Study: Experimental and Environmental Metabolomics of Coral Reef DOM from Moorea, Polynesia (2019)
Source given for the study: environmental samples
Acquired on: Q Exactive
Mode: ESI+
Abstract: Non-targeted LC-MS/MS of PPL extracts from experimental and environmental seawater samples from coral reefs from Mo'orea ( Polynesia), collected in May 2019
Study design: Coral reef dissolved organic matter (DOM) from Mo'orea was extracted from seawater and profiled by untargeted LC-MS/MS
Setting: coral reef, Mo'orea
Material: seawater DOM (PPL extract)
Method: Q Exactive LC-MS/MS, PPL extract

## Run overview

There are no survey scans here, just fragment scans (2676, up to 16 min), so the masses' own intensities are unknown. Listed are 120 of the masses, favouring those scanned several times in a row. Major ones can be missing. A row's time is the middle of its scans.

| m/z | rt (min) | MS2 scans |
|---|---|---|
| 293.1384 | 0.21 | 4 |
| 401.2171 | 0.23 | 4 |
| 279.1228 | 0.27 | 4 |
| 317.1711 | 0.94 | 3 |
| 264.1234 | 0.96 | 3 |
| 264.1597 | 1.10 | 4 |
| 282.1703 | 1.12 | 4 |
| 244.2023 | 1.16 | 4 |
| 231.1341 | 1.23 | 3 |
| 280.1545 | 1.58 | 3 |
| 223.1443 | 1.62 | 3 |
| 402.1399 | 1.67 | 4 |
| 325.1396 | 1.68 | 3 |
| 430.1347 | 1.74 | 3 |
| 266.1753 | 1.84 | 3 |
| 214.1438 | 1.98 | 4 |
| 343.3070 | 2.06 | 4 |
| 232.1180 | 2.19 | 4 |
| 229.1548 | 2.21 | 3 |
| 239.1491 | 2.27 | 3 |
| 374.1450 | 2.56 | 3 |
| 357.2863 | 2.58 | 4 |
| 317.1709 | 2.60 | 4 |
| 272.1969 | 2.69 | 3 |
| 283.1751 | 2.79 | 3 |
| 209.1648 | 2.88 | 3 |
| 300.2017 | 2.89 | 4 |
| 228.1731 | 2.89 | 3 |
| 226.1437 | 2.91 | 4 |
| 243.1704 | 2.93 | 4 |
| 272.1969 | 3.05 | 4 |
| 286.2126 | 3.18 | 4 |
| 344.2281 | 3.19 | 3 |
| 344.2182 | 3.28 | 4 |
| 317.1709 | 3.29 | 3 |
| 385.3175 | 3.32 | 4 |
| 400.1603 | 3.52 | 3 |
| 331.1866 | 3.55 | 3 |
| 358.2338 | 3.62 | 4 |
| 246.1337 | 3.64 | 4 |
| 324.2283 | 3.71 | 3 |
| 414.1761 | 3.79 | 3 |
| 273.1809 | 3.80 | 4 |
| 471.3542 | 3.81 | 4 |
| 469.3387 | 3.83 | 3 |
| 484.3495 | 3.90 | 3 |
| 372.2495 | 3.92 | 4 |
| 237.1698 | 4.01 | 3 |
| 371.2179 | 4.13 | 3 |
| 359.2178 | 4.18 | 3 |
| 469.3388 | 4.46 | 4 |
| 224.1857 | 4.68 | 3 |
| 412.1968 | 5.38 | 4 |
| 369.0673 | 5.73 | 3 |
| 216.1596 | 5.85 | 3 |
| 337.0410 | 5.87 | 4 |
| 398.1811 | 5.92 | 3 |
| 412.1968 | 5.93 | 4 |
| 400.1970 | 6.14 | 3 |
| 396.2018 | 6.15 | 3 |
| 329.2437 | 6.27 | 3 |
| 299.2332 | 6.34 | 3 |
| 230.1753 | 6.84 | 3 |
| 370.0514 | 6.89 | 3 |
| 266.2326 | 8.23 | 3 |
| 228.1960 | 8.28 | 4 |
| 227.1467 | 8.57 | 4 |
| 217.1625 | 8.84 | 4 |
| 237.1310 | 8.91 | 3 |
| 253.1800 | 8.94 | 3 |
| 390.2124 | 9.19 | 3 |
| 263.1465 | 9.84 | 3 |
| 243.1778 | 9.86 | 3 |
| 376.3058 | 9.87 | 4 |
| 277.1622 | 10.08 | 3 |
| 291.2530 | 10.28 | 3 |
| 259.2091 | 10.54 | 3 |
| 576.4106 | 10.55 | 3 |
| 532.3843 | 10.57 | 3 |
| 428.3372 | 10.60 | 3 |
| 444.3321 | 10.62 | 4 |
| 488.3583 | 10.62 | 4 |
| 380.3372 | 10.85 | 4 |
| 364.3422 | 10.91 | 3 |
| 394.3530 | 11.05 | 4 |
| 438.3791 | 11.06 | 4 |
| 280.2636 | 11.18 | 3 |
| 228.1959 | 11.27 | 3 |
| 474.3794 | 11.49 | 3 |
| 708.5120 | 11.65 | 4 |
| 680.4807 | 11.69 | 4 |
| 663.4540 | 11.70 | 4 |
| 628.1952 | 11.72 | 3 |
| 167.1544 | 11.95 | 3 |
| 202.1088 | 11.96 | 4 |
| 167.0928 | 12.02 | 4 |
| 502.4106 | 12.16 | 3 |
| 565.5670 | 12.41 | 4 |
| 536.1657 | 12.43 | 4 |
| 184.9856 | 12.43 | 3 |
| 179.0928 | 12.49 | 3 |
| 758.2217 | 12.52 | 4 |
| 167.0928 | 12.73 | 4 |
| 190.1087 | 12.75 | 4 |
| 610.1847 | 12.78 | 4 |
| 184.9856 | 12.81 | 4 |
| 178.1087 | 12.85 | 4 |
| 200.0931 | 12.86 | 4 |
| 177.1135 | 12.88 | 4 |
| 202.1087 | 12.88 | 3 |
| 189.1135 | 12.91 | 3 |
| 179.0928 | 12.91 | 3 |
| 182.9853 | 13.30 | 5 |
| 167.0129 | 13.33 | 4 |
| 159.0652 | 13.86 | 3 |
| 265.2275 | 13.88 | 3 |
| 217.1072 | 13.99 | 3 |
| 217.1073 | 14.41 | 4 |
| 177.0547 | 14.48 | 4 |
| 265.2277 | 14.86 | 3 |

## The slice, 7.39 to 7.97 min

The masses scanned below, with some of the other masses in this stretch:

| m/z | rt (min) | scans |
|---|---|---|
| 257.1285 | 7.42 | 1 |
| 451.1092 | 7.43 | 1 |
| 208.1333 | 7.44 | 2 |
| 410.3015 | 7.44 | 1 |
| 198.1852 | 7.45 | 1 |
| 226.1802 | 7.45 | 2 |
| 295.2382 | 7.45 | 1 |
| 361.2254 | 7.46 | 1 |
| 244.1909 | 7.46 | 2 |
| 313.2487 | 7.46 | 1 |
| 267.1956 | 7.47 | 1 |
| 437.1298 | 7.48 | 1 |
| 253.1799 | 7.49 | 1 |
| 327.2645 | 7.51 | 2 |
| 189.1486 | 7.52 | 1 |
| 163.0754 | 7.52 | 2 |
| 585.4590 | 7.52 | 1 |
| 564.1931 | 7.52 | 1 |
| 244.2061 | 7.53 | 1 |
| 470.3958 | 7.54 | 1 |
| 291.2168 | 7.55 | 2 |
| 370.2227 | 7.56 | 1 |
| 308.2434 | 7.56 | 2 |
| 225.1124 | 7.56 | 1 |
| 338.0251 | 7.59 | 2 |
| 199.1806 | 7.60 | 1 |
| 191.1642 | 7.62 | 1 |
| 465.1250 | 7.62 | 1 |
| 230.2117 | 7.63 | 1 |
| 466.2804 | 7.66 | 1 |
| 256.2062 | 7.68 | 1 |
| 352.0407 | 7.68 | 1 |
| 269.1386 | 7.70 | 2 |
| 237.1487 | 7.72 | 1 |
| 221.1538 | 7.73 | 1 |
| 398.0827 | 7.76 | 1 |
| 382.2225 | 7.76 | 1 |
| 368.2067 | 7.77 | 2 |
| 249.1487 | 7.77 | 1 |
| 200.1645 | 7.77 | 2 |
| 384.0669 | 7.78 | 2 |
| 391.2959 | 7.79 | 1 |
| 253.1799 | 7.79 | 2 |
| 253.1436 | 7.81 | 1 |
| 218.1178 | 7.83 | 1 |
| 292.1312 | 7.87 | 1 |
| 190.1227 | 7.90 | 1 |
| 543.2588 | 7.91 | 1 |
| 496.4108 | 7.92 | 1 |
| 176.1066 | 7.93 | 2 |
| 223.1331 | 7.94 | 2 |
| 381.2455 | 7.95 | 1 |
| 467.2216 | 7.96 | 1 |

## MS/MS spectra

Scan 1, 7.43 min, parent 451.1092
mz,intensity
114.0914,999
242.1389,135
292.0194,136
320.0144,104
Fragments with one fitting formula: 114.0914 C6H12NO+. Tentative formulas, best first: C21H24ClN2O5S+ 0.35.

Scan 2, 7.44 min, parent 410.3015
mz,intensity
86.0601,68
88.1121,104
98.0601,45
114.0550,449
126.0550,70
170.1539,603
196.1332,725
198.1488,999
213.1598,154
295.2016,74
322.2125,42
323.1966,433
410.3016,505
Ion C22H40N3O4+, likely [M+H]+ of C22H39N3O4; structure open. Confidence 0.85.
Peaks: 86.0601 C4H8NO+ | 88.1121 C5H14N+ | 98.0601 C5H8NO+ | 114.0550 C5H8NO2+ | 126.0550 C6H8NO2+ | 170.1539 C10H20NO+ | 196.1332 C11H18NO2+ | 198.1488 C11H20NO2+ | 213.1598 C11H21N2O2+ | 295.2016 C16H27N2O3+ | 322.2125 C17H28N3O3+ (loss of C5H12O) | 323.1966 C17H27N2O4+ (loss of C5H13N) | 410.3016 C22H40N3O4+ precursor

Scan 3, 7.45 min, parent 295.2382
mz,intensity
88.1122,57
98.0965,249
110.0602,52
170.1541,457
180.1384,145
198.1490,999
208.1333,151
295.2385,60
The ion is C17H31N2O2+. Confidence 0.91.
Peaks: 88.1122 C5H14N+ | 98.0965 C6H12N+ | 110.0602 C6H8NO+ | 170.1541 C10H20NO+ | 180.1384 C11H18NO+ | 198.1490 C11H20NO2+ (loss of C6H11N) | 208.1333 C12H18NO2+ (loss of C5H13N) | 295.2385 C17H31N2O2+ precursor

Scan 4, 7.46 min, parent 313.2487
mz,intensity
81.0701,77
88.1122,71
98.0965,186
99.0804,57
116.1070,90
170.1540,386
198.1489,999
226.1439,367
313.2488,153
Ion C17H33N2O3+, likely [M+H]+ of C17H32N2O3; structure open. Confidence 0.86.
Chance of each structure for C17H32N2O3 [M+H]+: CCCCCNC(=O)CCCCC(=O)NCCCCCC=O (in silico) 0.11 | other 0.89
Peaks: 81.0701 C6H9+ | 88.1122 C5H14N+ | 98.0965 C6H12N+ | 99.0804 C6H11O+ | 116.1070 C6H14NO+ | 170.1540 C10H20NO+ | 198.1489 C11H20NO2+ | 226.1439 C12H20NO3+ (loss of C5H13N) | 313.2488 C17H33N2O3+ precursor

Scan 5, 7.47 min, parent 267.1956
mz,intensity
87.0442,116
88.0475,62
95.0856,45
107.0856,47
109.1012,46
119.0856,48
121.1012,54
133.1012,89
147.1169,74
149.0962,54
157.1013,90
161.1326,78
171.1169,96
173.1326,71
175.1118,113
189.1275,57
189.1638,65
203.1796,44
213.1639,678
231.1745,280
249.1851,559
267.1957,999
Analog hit: aphidicolin | CC1(CO)C(O)CCC2(C)C1CCC1CC3CC12CCC3(O)CO | [M+H-H2O]+ | delta -54.0470 | -C4H6. Ion formula C16H27O3+. The formula is firmer than the structure.
Peaks: 95.0856 C7H11+ | 107.0856 C8H11+ | 109.1012 C8H13+ | 119.0856 C9H11+ | 121.1012 C9H13+ | 133.1012 C10H13+ | 147.1169 C11H15+ | 149.0962 C10H13O+ | 161.1326 C12H17+ | 171.1169 C13H15+ | 173.1326 C13H17+ | 189.1275 C13H17O+ | 203.1796 C15H23+ (loss of CH2O2 + H2O) | 213.1639 C16H21+ (loss of 3 H2O) | 231.1745 C16H23O+ (loss of 2 H2O) | 249.1851 C16H25O2+ (loss of H2O) | 267.1957 C16H27O3+ precursor

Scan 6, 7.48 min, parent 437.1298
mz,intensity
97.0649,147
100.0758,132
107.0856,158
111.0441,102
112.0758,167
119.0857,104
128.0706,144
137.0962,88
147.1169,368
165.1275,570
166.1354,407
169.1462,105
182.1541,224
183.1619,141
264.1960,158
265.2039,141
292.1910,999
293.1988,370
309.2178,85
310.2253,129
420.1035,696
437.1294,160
Losses from the precursor: NH3 to 420.1035. Fragments with one fitting formula: 165.1275 C11H17O+, 147.1169 C11H15+, 137.0962 C9H13O+, 128.0706 C6H10NO2+, 119.0857 C9H11+, 112.0758 C6H10NO+, 111.0441 C6H7O2+, 107.0856 C8H11+, 100.0758 C5H10NO+, 97.0649 C6H9O+. Tentative formulas, best first: C21H26ClN2O4S+ 0.41.

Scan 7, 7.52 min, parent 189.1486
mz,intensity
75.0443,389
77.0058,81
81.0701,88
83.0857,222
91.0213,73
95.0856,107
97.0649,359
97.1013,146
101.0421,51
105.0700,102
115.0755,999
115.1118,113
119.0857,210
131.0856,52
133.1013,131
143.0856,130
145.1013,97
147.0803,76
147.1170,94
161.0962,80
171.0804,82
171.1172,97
Ion C10H21O3+, likely [M+H]+ of C10H20O3; structure open. Confidence 0.95.
Peaks: 75.0443 C3H7O2+ | 81.0701 C6H9+ | 83.0857 C6H11+ | 95.0856 C7H11+ | 97.0649 C6H9O+ | 97.1013 C7H13+ (loss of C3H8O3) | 105.0700 C8H9+ | 115.0755 C6H11O2+ (loss of C4H10O) | 115.1118 C7H15O+ (loss of C3H6O2) | 119.0857 C9H11+

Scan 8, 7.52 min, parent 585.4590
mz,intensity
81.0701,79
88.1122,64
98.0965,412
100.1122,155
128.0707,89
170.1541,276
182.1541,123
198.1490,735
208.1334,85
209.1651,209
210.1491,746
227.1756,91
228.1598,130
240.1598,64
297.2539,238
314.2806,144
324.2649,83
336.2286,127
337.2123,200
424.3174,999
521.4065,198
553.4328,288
Losses from the precursor: CH4O to 553.4328. Tentative formulas, best first: C31H61N4O6+ 0.77. Under C31H61N4O6+: fragments: 553.4328 C30H57N4O5+, 521.4065 C29H53N4O4+, 424.3174 C23H42N3O4+, 324.2649 C18H34N3O2+, 314.2806 C17H36N3O2+, 297.2539 C17H33N2O2+, 240.1598 C13H22NO3+, 228.1598 C12H22NO3+, 227.1756 C12H23N2O2+, 210.1491 C12H20NO2+, 209.1651 C12H21N2O+, 208.1334 C12H18NO2+, 198.1490 C11H20NO2+, 182.1541 C11H20NO+, 170.1541 C10H20NO+, 128.0707 C6H10NO2+, 100.1122 C6H14N+, 98.0965 C6H12N+, 88.1122 C5H14N+, 81.0701 C6H9+.

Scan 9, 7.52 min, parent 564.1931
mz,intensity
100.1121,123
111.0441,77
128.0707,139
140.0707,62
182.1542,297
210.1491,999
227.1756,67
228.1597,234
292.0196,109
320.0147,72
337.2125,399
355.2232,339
Fragments with one fitting formula: 140.0707 C7H10NO2+, 128.0707 C6H10NO2+, 111.0441 C6H7O2+, 100.1121 C6H14N+.

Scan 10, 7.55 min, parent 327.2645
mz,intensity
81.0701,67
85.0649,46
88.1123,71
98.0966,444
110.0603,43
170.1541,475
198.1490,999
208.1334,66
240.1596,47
Ion C18H35N2O3+, likely [M+H]+ of C18H34N2O3; structure open. Confidence 0.87.
Peaks: 81.0701 C6H9+ | 85.0649 C5H9O+ | 88.1123 C5H14N+ | 98.0966 C6H12N+ | 110.0603 C6H8NO+ | 170.1541 C10H20NO+ | 198.1490 C11H20NO2+ | 240.1596 C13H22NO3+ (loss of C5H13N)

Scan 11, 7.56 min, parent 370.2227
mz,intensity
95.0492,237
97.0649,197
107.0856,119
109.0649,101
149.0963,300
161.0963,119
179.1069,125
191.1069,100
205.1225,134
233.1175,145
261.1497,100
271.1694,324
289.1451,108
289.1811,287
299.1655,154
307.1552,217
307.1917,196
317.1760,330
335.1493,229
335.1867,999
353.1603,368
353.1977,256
Ion C19H32NO6+, likely [M+NH4]+ of C19H28O6; structure open.

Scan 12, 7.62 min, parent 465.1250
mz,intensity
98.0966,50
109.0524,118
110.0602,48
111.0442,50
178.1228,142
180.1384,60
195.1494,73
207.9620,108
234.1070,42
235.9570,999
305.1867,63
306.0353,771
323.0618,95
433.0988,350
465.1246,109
Losses from the precursor: CH4O to 433.0988. Fragments with one fitting formula: 111.0442 C6H7O2+. Tentative formulas, best first: C22H26ClN2O5S+ 0.26.

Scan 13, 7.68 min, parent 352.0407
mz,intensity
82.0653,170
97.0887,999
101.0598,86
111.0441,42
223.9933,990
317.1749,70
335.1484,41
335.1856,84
Fragments with one fitting formula: 101.0598 C5H9O2+, 82.0653 C5H8N+. Tentative formulas, best first: C16H15ClNO4S+ 0.36.

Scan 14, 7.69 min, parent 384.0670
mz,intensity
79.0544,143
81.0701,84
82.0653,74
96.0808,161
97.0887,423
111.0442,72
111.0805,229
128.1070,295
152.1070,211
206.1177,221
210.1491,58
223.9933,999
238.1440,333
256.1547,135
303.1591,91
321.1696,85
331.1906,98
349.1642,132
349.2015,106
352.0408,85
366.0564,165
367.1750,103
Losses from the precursor: H2O to 366.0564. Fragments with one fitting formula: 152.1070 C9H14NO+, 128.1070 C7H14NO+, 111.0805 C7H11O+, 111.0442 C6H7O2+, 96.0808 C6H10N+, 82.0653 C5H8N+, 81.0701 C6H9+, 79.0544 C6H7+.

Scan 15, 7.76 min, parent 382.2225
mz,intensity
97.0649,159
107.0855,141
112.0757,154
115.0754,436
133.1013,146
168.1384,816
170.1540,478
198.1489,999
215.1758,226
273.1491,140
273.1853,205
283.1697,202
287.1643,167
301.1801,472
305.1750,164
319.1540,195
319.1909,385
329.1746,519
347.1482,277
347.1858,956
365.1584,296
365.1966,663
The ion is C20H32NO6+. Confidence 1.00.
Peaks: 97.0649 C6H9O+ | 107.0855 C8H11+ | 115.0754 C6H11O2+ | 133.1013 C10H13+ | 168.1384 C10H18NO+ | 170.1540 C10H20NO+ | 198.1489 C11H20NO2+ | 273.1491 C17H21O3+ | 273.1853 C18H25O2+ | 283.1697 C19H23O2+ | 287.1643 C18H23O3+ | 301.1801 C19H25O3+ | 305.1750 C18H25O4+ (loss of C2H7NO2) | 319.1540 C18H23O5+ | 319.1909 C19H27O4+ (loss of CH5NO2) | 329.1746 C20H25O4+ (loss of 2 H2O + NH3) | 347.1858 C20H27O5+ (loss of H2O + NH3) | 365.1966 C20H29O6+ (loss of NH3)

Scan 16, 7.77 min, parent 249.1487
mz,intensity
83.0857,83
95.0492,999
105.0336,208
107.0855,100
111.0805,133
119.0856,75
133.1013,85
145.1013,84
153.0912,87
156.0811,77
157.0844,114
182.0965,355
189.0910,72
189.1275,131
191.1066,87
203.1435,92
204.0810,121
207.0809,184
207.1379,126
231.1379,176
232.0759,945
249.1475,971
The ion is C15H21O3+. Confidence 1.00.
Peaks: 83.0857 C6H11+ | 95.0492 C6H7O+ | 105.0336 C7H5O+ | 107.0855 C8H11+ | 111.0805 C7H11O+ | 119.0856 C9H11+ | 133.1013 C10H13+ | 145.1013 C11H13+ | 153.0912 C9H13O2+ (loss of C6H8O) | 189.0910 C12H13O2+ (loss of C3H8O) | 189.1275 C13H17O+ (loss of C2H4O2) | 191.1066 C12H15O2+ (loss of C3H6O) | 203.1435 C14H19O+ (loss of CH2O2) | 207.1379 C13H19O2+ (loss of C2H2O) | 231.1379 C15H19O2+ (loss of H2O) | 249.1475 C15H21O3+ precursor

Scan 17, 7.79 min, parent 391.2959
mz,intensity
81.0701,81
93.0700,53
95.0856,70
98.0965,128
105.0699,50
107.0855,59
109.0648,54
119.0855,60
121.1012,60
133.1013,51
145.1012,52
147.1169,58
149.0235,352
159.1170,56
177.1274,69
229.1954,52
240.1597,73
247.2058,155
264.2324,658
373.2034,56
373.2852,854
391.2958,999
The ion is C23H39N2O3+. Confidence 0.91.
Peaks: 81.0701 C6H9+ | 93.0700 C7H9+ | 95.0856 C7H11+ | 98.0965 C6H12N+ | 105.0699 C8H9+ | 107.0855 C8H11+ | 109.0648 C7H9O+ | 119.0855 C9H11+ | 121.1012 C9H13+ | 133.1013 C10H13+ | 145.1012 C11H13+ | 147.1169 C11H15+ | 149.0235 C8H5O3+ | 159.1170 C12H15+ | 177.1274 C12H17O+ | 229.1954 C17H25+ | 240.1597 C13H22NO3+ | 247.2058 C17H27O+ | 264.2324 C17H30NO+ | 373.2852 C23H37N2O2+ (loss of H2O) | 391.2958 C23H39N2O3+ precursor

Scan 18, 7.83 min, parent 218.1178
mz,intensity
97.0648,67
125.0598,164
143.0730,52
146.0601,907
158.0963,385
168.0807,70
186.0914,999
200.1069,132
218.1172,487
Ion C13H16NO2+, likely [M+H]+ of C13H15NO2; structure open. Confidence 0.77.
Peaks: 97.0648 C6H9O+ | 125.0598 C7H9O2+ (loss of C6H7N) | 146.0601 C9H8NO+ (loss of C4H8O) | 158.0963 C11H12N+ (loss of C2H4O2) | 168.0807 C12H10N+ | 186.0914 C12H12NO+ (loss of CH4O) | 200.1069 C13H14NO+ (loss of H2O) | 218.1172 C13H16NO2+ precursor

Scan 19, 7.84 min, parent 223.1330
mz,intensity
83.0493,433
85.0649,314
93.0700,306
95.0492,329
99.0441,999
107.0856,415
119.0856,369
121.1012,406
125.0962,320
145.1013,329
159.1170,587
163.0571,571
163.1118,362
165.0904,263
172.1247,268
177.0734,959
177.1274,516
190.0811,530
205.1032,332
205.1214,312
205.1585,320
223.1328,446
The ion is C13H19O3+. Confidence 0.99.
Peaks: 83.0493 C5H7O+ | 85.0649 C5H9O+ | 93.0700 C7H9+ | 95.0492 C6H7O+ | 99.0441 C5H7O2+ | 107.0856 C8H11+ | 119.0856 C9H11+ | 121.1012 C9H13+ | 125.0962 C8H13O+ (loss of C5H6O2) | 145.1013 C11H13+ (loss of C2H6O3) | 159.1170 C12H15+ (loss of CH2O2 + H2O) | 163.1118 C11H15O+ (loss of C2H4O2) | 165.0904 C10H13O2+ (loss of C3H6O) | 177.1274 C12H17O+ (loss of CH2O2) | 223.1328 C13H19O3+ precursor

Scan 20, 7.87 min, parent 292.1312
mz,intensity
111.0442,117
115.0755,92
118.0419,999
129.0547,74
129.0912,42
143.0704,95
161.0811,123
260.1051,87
Ion formula probably C14H18N3O4+. Confidence 0.69.
Peaks: 111.0442 C6H7O2+ | 115.0755 C6H11O2+ | 118.0419 C8H6O+• | 129.0547 C6H9O3+ | 129.0912 C7H13O2+ | 143.0704 C7H11O3+ | 161.0811 C7H13O4+

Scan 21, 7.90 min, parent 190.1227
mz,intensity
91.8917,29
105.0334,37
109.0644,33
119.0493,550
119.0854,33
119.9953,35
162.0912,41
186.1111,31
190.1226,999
The ion is C12H16NO+. Confidence 1.00.
Peaks: 105.0334 C7H5O+ (loss of C5H11N) | 109.0644 C7H9O+ (loss of C5H7N) | 119.0493 C8H7O+ (loss of C4H9N) | 119.0854 C9H11+ (loss of C3H5NO) | 162.0912 C10H12NO+ (loss of C2H4) | 190.1226 C12H16NO+ precursor

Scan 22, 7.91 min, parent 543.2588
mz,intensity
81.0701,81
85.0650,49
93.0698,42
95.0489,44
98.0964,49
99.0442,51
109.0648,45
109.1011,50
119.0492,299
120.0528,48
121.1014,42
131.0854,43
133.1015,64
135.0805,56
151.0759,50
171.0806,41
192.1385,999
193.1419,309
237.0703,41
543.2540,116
Fragments with one fitting formula: 151.0759 C9H11O2+, 135.0805 C9H11O+, 133.1015 C10H13+, 109.1011 C8H13+, 99.0442 C5H7O2+, 81.0701 C6H9+.

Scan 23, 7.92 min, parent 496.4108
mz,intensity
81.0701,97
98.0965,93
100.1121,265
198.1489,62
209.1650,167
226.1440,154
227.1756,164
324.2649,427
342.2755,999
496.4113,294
Ion formula probably C28H54N3O4+. Confidence 0.55.
Peaks: 81.0701 C6H9+ | 98.0965 C6H12N+ | 100.1121 C6H14N+ | 198.1489 C11H20NO2+ | 209.1650 C12H21N2O+ | 226.1440 C12H20NO3+ | 227.1756 C12H23N2O2+ | 324.2649 C18H34N3O2+ | 342.2755 C18H36N3O3+ | 496.4113 C28H54N3O4+ precursor

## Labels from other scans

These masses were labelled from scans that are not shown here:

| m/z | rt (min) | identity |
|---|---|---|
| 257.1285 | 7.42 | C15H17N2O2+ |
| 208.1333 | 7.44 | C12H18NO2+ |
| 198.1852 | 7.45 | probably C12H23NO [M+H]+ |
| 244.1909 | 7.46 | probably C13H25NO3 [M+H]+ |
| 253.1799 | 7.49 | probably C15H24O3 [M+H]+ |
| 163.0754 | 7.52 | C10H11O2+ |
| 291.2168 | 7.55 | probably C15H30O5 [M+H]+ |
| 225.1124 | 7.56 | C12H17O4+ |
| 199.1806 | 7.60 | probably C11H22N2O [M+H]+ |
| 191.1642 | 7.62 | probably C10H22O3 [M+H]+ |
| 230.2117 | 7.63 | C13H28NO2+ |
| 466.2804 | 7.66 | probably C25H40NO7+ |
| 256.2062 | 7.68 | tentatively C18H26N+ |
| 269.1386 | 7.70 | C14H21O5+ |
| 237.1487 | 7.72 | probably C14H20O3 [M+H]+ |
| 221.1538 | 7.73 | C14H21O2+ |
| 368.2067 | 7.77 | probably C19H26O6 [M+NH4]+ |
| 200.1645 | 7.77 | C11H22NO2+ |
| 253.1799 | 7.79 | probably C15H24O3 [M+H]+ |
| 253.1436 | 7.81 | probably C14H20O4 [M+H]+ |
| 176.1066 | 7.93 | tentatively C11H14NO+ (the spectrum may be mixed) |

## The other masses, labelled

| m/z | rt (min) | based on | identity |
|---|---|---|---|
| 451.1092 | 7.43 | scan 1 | no label |
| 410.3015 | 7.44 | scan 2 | probably C22H39N3O4 [M+H]+ |
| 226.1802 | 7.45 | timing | probably [M+H-H2O]+ of the molecule that gives 244.1909 (C13H25NO3) |
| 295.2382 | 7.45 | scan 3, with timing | probably [M+H-H2O]+ of the molecule that gives 313.2487 (C17H32N2O3) |
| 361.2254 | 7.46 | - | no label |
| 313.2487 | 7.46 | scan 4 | probably C17H32N2O3 [M+H]+ |
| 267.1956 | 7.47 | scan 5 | C16H27O3+ |
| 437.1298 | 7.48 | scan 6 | no label |
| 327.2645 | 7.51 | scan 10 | probably C18H34N2O3 [M+H]+ |
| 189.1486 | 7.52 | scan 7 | probably C10H20O3 [M+H]+ |
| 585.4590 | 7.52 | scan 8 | no label |
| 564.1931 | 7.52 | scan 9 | no label |
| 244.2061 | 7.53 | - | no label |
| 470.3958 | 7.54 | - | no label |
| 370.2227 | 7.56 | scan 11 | probably C19H28O6 [M+NH4]+ |
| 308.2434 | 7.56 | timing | probably [M+NH4]+ of the molecule that gives 291.2168 (C15H30O5) |
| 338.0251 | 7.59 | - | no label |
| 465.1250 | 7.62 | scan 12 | no label |
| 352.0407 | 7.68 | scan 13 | no label |
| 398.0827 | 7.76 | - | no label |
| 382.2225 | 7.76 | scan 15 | C20H32NO6+ |
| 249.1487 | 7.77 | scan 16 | C15H21O3+ |
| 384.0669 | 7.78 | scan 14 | no label |
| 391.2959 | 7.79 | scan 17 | C23H39N2O3+ |
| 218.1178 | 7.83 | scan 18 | probably C13H15NO2 [M+H]+ |
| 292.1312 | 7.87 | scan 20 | tentatively C14H18N3O4+ |
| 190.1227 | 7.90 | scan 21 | C12H16NO+ |
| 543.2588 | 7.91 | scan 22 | no label |
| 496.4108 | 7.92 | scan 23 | tentatively C28H54N3O4+ |
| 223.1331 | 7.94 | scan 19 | C13H19O3+ |
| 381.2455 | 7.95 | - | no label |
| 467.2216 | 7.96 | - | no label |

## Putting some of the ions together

- At 7.46 min, 2 masses probably come from one molecule, C13H25NO3: 244.1909 [M+H]+ and 226.1802 [M+H-H2O]+.
- At 7.46 min, 2 masses probably come from one molecule, C17H32N2O3: 313.2487 [M+H]+ and 295.2382 [M+H-H2O]+.
- At 7.55 min, 2 masses probably come from one molecule, C15H30O5: 291.2168 [M+H]+ and 308.2434 [M+NH4]+.